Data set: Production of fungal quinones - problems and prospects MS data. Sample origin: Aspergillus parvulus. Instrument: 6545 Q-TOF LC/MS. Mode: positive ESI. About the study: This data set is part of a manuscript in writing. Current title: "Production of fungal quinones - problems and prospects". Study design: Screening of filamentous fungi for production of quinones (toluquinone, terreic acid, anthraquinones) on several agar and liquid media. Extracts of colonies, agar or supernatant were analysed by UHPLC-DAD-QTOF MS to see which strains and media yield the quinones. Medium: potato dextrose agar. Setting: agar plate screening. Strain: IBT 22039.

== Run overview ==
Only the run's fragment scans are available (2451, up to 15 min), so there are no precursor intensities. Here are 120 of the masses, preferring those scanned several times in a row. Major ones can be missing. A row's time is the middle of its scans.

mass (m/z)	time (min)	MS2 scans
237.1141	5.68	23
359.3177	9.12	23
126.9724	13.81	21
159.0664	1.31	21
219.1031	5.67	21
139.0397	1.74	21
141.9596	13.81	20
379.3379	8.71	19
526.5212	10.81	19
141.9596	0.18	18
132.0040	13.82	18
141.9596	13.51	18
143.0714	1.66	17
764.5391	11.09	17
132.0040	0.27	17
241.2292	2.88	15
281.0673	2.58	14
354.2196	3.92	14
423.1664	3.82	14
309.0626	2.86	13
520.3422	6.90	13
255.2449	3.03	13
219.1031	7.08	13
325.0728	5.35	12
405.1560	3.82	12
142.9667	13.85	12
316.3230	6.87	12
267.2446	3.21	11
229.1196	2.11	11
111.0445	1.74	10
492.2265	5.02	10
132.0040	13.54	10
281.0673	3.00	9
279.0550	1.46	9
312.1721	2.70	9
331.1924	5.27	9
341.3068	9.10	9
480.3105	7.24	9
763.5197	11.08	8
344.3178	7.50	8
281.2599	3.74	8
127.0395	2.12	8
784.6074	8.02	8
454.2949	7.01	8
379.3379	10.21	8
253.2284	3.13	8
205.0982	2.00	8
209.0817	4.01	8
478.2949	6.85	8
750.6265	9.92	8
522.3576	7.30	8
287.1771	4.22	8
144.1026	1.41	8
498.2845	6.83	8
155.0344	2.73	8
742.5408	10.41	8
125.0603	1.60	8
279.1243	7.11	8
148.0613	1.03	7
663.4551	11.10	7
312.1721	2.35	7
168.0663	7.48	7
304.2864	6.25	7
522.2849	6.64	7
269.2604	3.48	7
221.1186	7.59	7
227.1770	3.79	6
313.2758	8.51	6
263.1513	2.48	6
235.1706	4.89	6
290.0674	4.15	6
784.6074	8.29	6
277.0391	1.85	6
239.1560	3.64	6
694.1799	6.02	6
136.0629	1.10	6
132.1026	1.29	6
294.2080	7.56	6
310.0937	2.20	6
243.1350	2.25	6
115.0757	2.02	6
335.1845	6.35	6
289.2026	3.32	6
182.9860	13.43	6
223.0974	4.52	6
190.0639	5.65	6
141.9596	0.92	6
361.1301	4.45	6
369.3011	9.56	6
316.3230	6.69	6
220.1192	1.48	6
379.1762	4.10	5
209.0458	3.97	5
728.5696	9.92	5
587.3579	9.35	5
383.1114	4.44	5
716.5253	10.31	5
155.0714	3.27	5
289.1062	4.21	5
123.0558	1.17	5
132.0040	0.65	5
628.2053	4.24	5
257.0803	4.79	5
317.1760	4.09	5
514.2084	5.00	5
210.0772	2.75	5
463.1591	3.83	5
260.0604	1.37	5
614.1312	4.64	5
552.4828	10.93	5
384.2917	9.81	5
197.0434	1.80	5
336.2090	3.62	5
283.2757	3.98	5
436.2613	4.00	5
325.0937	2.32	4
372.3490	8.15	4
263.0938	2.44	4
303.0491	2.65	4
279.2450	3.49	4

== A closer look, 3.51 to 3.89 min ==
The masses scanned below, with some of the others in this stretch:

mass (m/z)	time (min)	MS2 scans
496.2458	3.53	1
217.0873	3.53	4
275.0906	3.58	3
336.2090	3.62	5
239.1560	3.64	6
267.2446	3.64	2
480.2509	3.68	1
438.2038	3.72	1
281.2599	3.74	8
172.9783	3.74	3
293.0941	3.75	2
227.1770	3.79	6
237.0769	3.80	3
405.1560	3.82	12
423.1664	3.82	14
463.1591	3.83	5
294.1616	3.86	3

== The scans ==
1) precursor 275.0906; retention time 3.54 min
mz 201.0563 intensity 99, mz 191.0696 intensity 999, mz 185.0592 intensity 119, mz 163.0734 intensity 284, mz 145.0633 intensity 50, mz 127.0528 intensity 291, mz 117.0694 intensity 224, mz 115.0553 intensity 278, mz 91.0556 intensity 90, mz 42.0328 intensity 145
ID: Fragments with one fitting formula: 127.0528 C10H7+, 117.0694 C9H9+, 42.0328 C2H4N+.

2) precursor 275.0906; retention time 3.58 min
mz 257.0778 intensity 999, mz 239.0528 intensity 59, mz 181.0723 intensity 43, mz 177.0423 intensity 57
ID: Best ion formula, uncertain: C13H16NaO5+. Another ion of the same compound would help confirm this. Estimated probability 0.61.
Peak assignments: 257.0778 C13H14NaO4+ (loss of H2O)

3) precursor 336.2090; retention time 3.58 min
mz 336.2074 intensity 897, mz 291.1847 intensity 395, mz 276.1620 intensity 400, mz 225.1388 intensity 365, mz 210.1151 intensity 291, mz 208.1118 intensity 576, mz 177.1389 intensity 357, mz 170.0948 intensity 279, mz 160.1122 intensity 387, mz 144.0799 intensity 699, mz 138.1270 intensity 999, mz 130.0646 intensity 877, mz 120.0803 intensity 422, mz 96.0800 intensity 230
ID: Formula candidates: C19H31NO2P+, score 0.10. Precursor loses CH3NO to 291.1847. Fragments with one fitting formula: 144.0799 C10H10N+, 138.1270 C9H16N+, 130.0646 C9H8N+, 120.0803 C8H10N+, 96.0800 C6H10N+.

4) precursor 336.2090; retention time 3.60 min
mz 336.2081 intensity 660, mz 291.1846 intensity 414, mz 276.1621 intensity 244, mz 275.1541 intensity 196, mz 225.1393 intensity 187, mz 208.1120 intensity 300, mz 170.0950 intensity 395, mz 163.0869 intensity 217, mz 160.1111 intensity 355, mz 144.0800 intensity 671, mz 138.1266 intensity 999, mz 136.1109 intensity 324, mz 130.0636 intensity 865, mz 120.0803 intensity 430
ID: Formula candidates: C19H31NO2P+, score 0.10. Precursor loses CH3NO to 291.1846. Fragments with one fitting formula: 160.1111 C11H14N+, 144.0800 C10H10N+, 138.1266 C9H16N+, 136.1109 C9H14N+, 130.0636 C9H8N+, 120.0803 C8H10N+.

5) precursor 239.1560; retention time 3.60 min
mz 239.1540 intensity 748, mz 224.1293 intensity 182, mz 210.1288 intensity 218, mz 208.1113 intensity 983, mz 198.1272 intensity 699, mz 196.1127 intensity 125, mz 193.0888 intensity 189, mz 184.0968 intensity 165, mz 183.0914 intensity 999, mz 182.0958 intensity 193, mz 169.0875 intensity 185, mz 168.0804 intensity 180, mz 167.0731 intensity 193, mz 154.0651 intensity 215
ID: Composition C16H19N2+; not identified further. Estimated probability 1.00.
Peak assignments: 168.0804 C12H10N+ (loss of C4H9N); 169.0875 C12H11N+•; 182.0958 C13H12N+ (loss of C3H7N); 183.0914 C12H11N2+ (loss of C4H8); 198.1272 C14H16N+ (loss of C2H3N); 208.1113 C15H14N+ (loss of CH5N); 224.1293 C15H16N2+•; 239.1540 C16H19N2+ precursor

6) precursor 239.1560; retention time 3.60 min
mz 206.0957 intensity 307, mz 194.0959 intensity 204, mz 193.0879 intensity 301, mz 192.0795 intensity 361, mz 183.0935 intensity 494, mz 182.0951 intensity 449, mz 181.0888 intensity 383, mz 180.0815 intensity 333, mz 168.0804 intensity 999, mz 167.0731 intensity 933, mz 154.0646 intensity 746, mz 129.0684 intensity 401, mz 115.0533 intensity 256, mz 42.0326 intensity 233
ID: Composition C16H19N2+; not identified further. Estimated probability 1.00.
Peak assignments: 42.0326 C2H4N+; 115.0533 C9H7+; 129.0684 C10H9+; 154.0646 C11H8N+ (loss of C5H11N); 168.0804 C12H10N+ (loss of C4H9N); 182.0951 C13H12N+ (loss of C3H7N); 193.0879 C14H11N+•; 194.0959 C14H12N+ (loss of C2H7N)

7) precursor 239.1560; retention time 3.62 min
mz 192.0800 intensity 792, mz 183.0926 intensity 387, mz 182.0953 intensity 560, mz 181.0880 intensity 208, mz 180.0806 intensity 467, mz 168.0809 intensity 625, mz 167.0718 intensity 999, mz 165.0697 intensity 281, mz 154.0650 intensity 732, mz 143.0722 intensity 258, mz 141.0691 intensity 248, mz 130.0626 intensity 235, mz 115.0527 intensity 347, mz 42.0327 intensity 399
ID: Composition C16H19N2+; not identified further. Estimated probability 1.00.
Peak assignments: 42.0327 C2H4N+; 115.0527 C9H7+; 141.0691 C11H9+ (loss of C5H10N2); 143.0722 C10H9N+•; 154.0650 C11H8N+ (loss of C5H11N); 165.0697 C13H9+ (loss of C3H10N2); 167.0718 C12H9N+•; 181.0880 C13H11N+•; 182.0953 C13H12N+ (loss of C3H7N)

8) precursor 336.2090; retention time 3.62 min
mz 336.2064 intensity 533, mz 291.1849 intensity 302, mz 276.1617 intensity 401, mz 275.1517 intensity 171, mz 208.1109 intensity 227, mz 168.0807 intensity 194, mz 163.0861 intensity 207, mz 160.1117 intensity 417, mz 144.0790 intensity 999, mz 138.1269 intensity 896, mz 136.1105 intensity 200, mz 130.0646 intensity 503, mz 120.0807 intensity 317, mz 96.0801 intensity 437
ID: C21H26N3O+; most likely C21H25N3O as [M+H]+. No structure assigned. Estimated probability 0.96.
Candidates for C21H25N3O [M+H]+, with the chance of each: CC1(C)c2[nH]c3ccccc3c2CC23CN4CCCC4(CC21)C(=O)N3 0.13; CC1(C)c2[nH]c3ccccc3c2CC23NC(=O)C4(CCCN42)CCC13 0.05; not listed 0.82
Peak assignments: 96.0801 C6H10N+; 120.0807 C8H10N+; 130.0646 C9H8N+; 136.1105 C9H14N+; 138.1269 C9H16N+; 144.0790 C10H10N+; 160.1117 C11H14N+; 163.0861 C9H11N2O+; 208.1109 C15H14N+; 275.1517 C19H19N2+ (loss of C2H7NO); 276.1617 C19H20N2+•; 291.1849 C20H23N2+ (loss of CH3NO); 336.2064 C21H26N3O+ precursor

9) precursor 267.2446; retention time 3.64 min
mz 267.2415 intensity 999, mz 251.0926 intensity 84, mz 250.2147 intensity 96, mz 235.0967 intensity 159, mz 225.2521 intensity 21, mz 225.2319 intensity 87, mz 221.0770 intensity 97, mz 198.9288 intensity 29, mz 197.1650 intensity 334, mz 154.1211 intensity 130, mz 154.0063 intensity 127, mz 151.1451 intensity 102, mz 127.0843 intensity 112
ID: Best ion formula, uncertain: C16H31N2O+. A better scan would help confirm this.

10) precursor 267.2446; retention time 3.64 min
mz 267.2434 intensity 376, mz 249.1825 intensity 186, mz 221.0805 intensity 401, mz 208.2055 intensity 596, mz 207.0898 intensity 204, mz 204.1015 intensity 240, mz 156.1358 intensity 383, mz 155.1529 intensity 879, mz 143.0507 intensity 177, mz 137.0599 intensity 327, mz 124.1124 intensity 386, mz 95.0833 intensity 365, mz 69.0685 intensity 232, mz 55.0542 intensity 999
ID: C16H31N2O+; most likely C16H30N2O as [M+H]+. No structure assigned.

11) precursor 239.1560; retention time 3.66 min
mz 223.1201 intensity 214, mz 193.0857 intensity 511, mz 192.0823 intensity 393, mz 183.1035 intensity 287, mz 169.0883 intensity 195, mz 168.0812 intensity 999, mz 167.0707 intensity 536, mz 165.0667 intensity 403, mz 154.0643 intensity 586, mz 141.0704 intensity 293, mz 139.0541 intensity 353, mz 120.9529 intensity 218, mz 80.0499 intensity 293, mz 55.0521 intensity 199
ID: Composition C16H19N2+; not identified further.

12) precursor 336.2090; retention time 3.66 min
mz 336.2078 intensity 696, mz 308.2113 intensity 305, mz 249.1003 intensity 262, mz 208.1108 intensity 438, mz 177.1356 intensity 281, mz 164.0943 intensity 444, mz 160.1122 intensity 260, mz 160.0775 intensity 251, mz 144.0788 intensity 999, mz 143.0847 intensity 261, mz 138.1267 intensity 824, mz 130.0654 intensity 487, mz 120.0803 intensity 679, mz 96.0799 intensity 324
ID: Formula candidates: C21H26N3O+, score 0.61. The first would be C21H25N3O as [M+H]+. Under C21H26N3O+: fragment formulas: 308.2113 C20H26N3+, 249.1003 C16H13N2O+, 208.1108 C15H14N+, 144.0788 C10H10N+, 143.0847 C11H11+, 138.1267 C9H16N+, 120.0803 C8H10N+, 96.0799 C6H10N+. Precursor loses CO to 308.2113.

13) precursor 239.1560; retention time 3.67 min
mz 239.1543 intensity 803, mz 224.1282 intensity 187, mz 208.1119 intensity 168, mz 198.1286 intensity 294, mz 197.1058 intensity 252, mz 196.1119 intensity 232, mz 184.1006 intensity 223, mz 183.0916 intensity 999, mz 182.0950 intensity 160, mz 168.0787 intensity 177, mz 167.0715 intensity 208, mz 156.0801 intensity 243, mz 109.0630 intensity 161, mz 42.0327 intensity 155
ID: Composition C16H19N2+; not identified further.

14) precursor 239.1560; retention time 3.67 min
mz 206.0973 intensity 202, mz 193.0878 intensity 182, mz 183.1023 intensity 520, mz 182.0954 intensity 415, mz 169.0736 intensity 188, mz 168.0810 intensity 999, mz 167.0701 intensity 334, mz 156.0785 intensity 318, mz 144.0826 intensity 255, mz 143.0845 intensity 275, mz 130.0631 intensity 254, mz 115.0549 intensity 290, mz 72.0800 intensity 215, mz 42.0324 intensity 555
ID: Composition C16H19N2+; not identified further.

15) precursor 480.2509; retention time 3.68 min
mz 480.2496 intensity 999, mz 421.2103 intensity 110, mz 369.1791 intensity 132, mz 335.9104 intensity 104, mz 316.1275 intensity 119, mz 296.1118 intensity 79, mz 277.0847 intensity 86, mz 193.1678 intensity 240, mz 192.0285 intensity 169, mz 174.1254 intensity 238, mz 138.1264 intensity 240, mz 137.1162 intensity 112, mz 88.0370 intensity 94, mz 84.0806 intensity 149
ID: Fragments with one fitting formula: 138.1264 C9H16N+, 84.0806 C5H10N+.

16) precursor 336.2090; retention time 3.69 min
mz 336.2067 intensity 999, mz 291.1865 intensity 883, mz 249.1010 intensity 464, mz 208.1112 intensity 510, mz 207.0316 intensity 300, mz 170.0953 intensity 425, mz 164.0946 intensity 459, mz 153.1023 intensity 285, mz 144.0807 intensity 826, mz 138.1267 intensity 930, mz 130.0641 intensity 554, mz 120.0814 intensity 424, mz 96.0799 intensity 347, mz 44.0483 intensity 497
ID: Best ion formula, uncertain: C21H26N3O+. Estimated probability 0.55.
Candidates for C21H25N3O [M+H]+, with the chance of each: CC1(C)c2[nH]c3ccccc3c2CC23CN4CCCC4(CC21)C(=O)N3 0.19; not listed 0.81
Peak assignments: 44.0483 C2H6N+; 96.0799 C6H10N+; 130.0641 C9H8N+; 138.1267 C9H16N+; 144.0807 C10H10N+; 170.0953 C12H12N+; 208.1112 C15H14N+; 249.1010 C16H13N2O+ (loss of C5H13N); 336.2067 C21H26N3O+ precursor

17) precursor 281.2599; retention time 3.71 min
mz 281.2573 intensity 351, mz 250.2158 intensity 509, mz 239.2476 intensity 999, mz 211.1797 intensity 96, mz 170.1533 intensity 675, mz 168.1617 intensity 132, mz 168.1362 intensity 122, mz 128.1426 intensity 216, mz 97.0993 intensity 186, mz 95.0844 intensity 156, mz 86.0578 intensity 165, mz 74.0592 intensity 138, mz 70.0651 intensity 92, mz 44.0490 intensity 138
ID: Best ion formula, uncertain: C17H33N2O+. Estimated probability 0.81.
Peak assignments: 44.0490 C2H6N+; 70.0651 C4H8N+; 74.0592 C3H8NO+; 95.0844 C7H11+; 128.1426 C8H18N+; 168.1362 C10H18NO+; 170.1533 C10H20NO+; 211.1797 C12H23N2O+ (loss of C5H10); 239.2476 C15H31N2+ (loss of C2H2O); 250.2158 C16H28NO+ (loss of CH5N); 281.2573 C17H33N2O+ precursor

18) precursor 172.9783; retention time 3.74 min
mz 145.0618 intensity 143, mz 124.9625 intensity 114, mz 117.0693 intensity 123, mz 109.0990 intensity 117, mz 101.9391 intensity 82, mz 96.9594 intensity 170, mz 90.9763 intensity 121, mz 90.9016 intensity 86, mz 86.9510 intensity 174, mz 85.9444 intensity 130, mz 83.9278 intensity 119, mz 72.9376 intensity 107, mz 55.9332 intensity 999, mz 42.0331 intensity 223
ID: Reads as inorganic or metal-containing ion. Estimated probability 0.80.

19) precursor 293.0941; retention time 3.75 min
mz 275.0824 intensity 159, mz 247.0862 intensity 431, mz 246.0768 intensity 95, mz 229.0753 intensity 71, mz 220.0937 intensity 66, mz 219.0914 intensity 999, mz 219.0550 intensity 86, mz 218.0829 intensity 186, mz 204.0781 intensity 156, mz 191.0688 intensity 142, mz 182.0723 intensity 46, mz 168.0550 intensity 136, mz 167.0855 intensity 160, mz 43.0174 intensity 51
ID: C17H13N2O3+; most likely C17H12N2O3 as [M+H]+. No structure assigned. Estimated probability 0.93.
Peak assignments: 43.0174 C2H3O+; 168.0550 C12H8O+•; 204.0781 C15H10N+ (loss of C2H3NO3); 218.0829 C15H10N2+•; 219.0914 C15H11N2+ (loss of C2H2O3); 229.0753 C16H9N2+ (loss of CH2O2 + H2O); 247.0862 C16H11N2O+ (loss of CH2O2)

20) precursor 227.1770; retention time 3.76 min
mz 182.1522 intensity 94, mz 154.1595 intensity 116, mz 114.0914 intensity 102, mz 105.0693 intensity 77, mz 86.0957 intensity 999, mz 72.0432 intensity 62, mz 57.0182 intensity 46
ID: C12H23N2O2+; most likely C12H22N2O2 as [M+H]+. No structure assigned. Estimated probability 0.95.
Candidates for C12H22N2O2 [M+H]+, with the chance of each: Cyclo(L-leucyl-leucyl), CC(C)CC1NC(=O)C(CC(C)C)NC1=O 0.51; Cyclo-(Leu-Ile), CCC(C)C1N=C(O)C(CC(C)C)N=C1O 0.04; not listed 0.45
Peak assignments: 72.0432 C3H6NO+; 86.0957 C5H12N+; 105.0693 C8H9+; 114.0914 C6H12NO+; 182.1522 C11H20NO+ (loss of CH3NO)

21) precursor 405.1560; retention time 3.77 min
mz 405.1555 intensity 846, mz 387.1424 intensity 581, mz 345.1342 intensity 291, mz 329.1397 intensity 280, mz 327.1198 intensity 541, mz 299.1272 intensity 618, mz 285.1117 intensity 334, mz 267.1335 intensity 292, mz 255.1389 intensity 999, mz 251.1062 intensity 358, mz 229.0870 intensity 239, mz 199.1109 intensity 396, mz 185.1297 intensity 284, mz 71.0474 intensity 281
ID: Level 4: C20H23F2N4OS+.
Peak assignments: 199.1109 C14H15O+; 251.1062 C12H17N3OS+•; 255.1389 C12H17F2N4+; 267.1335 C16H17N3O+•; 285.1117 C15H14FN4O+; 329.1397 C17H21N4OS+ (loss of C3H2F2); 387.1424 C20H21F2N4S+ (loss of H2O); 405.1555 C20H23F2N4OS+ precursor

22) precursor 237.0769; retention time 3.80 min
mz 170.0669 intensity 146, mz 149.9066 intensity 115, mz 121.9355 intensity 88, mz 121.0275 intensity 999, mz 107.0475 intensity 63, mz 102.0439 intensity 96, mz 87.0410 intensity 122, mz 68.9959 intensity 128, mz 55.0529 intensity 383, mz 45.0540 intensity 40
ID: Best ion formula, uncertain: C12H13O5+. Estimated probability 0.59.
Peak assignments: 55.0529 C4H7+; 68.9959 C3HO2+; 107.0475 C7H7O+; 121.0275 C7H5O2+

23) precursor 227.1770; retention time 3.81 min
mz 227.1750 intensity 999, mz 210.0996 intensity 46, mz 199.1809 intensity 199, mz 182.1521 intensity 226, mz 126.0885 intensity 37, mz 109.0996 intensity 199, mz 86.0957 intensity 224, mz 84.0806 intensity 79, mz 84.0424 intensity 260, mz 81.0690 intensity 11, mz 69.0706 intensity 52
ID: Best ion formula, uncertain: C12H23N2O2+. Estimated probability 0.85.
Candidates, with the chance of each: Cyclo-(Leu-Ile), CCC(C)C1N=C(O)C(CC(C)C)N=C1O as [M+H]+ 0.22; Leucylleucine, CC(C)CC(N)C(=O)NC(CC(C)C)C(=O)O as [M+H-H2O]+ 0.19; Cyclo(L-leucyl-leucyl), CC(C)CC1NC(=O)C(CC(C)C)NC1=O as [M+H]+ 0.12; H-Ile-Leu-OH, CCC(C)C(N)C(=O)NC(CC(C)C)C(=O)O as [M+H-H2O]+ 0.11; not listed 0.36
Peak assignments: 81.0690 C6H9+; 84.0806 C5H10N+; 86.0957 C5H12N+; 109.0996 C8H13+; 182.1521 C11H20NO+ (loss of CH3NO); 227.1750 C12H23N2O2+ precursor

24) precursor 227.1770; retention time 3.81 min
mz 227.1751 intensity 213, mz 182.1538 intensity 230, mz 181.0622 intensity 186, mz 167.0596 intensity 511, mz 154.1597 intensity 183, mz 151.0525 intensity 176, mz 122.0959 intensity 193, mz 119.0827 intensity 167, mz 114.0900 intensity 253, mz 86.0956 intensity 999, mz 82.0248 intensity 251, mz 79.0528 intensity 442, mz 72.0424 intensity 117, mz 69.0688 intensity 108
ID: Composition C12H23N2O2+; not identified further. Estimated probability 0.92. Likely class: Carboxylic acids and derivatives.
Candidates, with the chance of each: Cyclo-(Leu-Ile), CCC(C)C1N=C(O)C(CC(C)C)N=C1O as [M+H]+ 0.10; Leucylleucine, CC(C)CC(N)C(=O)NC(CC(C)C)C(=O)O as [M+H-H2O]+ 0.05; not listed 0.85
Peak assignments: 69.0688 C5H9+; 79.0528 C6H7+; 86.0956 C5H12N+; 114.0900 C6H12NO+; 122.0959 C8H12N+; 227.1751 C12H23N2O2+ precursor

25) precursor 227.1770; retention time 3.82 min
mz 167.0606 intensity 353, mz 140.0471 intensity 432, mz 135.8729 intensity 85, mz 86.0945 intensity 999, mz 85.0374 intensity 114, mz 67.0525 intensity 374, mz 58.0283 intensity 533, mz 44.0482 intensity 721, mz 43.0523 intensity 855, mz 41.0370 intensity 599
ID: Composition C12H23N2O2+; not identified further. A better scan would help confirm this. Much of the strong signal is not assigned to this ion.

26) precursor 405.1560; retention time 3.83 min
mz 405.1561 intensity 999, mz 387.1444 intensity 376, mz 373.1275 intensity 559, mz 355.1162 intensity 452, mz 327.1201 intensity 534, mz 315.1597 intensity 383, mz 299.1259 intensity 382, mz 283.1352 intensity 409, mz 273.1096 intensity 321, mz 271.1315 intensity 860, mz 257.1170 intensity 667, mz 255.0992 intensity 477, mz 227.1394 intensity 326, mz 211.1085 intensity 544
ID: Formula candidates: C22H21N4O4+, score 0.09. Precursor loses C5H8O4 to 273.1096.

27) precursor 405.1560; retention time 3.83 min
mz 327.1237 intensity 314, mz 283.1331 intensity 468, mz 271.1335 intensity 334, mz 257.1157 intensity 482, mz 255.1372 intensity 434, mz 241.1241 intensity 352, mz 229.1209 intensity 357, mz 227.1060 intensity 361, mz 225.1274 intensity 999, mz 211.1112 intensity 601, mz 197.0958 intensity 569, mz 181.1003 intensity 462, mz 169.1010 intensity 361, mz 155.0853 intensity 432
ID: Best ion formula, uncertain: C21H25O8+. A better scan would help confirm this. Estimated probability 0.82.
Peak assignments: 155.0853 C12H11+; 169.1010 C13H13+; 181.1003 C14H13+; 197.0958 C14H13O+; 211.1112 C15H15O+; 227.1060 C15H15O2+; 229.1209 C15H17O2+; 255.1372 C17H19O2+; 257.1157 C16H17O3+

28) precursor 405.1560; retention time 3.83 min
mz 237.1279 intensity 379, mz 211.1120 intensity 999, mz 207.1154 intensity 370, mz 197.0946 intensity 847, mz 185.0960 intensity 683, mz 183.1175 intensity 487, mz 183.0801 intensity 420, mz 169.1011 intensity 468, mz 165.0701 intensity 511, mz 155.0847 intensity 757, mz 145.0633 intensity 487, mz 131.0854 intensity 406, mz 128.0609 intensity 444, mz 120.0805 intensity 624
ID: Fragments with one fitting formula: 155.0847 C12H11+, 131.0854 C10H11+, 120.0805 C8H10N+.

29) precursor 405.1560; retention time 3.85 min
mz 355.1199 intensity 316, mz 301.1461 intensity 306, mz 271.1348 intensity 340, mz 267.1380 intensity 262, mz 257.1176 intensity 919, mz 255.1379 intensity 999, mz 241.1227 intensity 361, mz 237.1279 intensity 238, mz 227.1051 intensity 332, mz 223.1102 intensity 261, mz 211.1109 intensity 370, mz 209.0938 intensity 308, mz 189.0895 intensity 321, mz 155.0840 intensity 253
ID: Best ion formula, uncertain: C21H25O8+. A better scan would help confirm this.

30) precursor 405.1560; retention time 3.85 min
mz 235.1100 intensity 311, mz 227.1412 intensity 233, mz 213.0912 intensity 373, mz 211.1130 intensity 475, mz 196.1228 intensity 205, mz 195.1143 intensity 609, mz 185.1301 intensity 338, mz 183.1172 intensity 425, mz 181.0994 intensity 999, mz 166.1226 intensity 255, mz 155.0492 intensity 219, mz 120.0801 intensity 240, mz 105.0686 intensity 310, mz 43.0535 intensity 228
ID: Fragments with one fitting formula: 120.0801 C8H10N+, 105.0686 C8H9+, 43.0535 C3H7+.

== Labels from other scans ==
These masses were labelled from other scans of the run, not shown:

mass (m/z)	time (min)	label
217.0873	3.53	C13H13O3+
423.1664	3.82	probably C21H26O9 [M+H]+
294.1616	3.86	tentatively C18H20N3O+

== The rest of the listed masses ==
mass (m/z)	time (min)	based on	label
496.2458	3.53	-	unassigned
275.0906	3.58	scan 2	tentatively C13H16NaO5+
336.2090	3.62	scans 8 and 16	probably C21H25N3O [M+H]+
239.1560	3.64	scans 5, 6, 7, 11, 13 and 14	C16H19N2+
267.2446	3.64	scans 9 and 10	probably C16H30N2O [M+H]+
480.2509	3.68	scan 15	unassigned
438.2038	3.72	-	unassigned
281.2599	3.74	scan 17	tentatively C17H33N2O+
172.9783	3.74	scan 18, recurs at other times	probably an inorganic or metal-containing ion (perhaps background, or a peak's tail)
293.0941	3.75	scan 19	probably C17H12N2O3 [M+H]+
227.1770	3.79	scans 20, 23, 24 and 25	probably C12H22N2O2 [M+H]+
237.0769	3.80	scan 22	tentatively C12H13O5+
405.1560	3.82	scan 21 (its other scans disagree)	C20H23F2N4OS+
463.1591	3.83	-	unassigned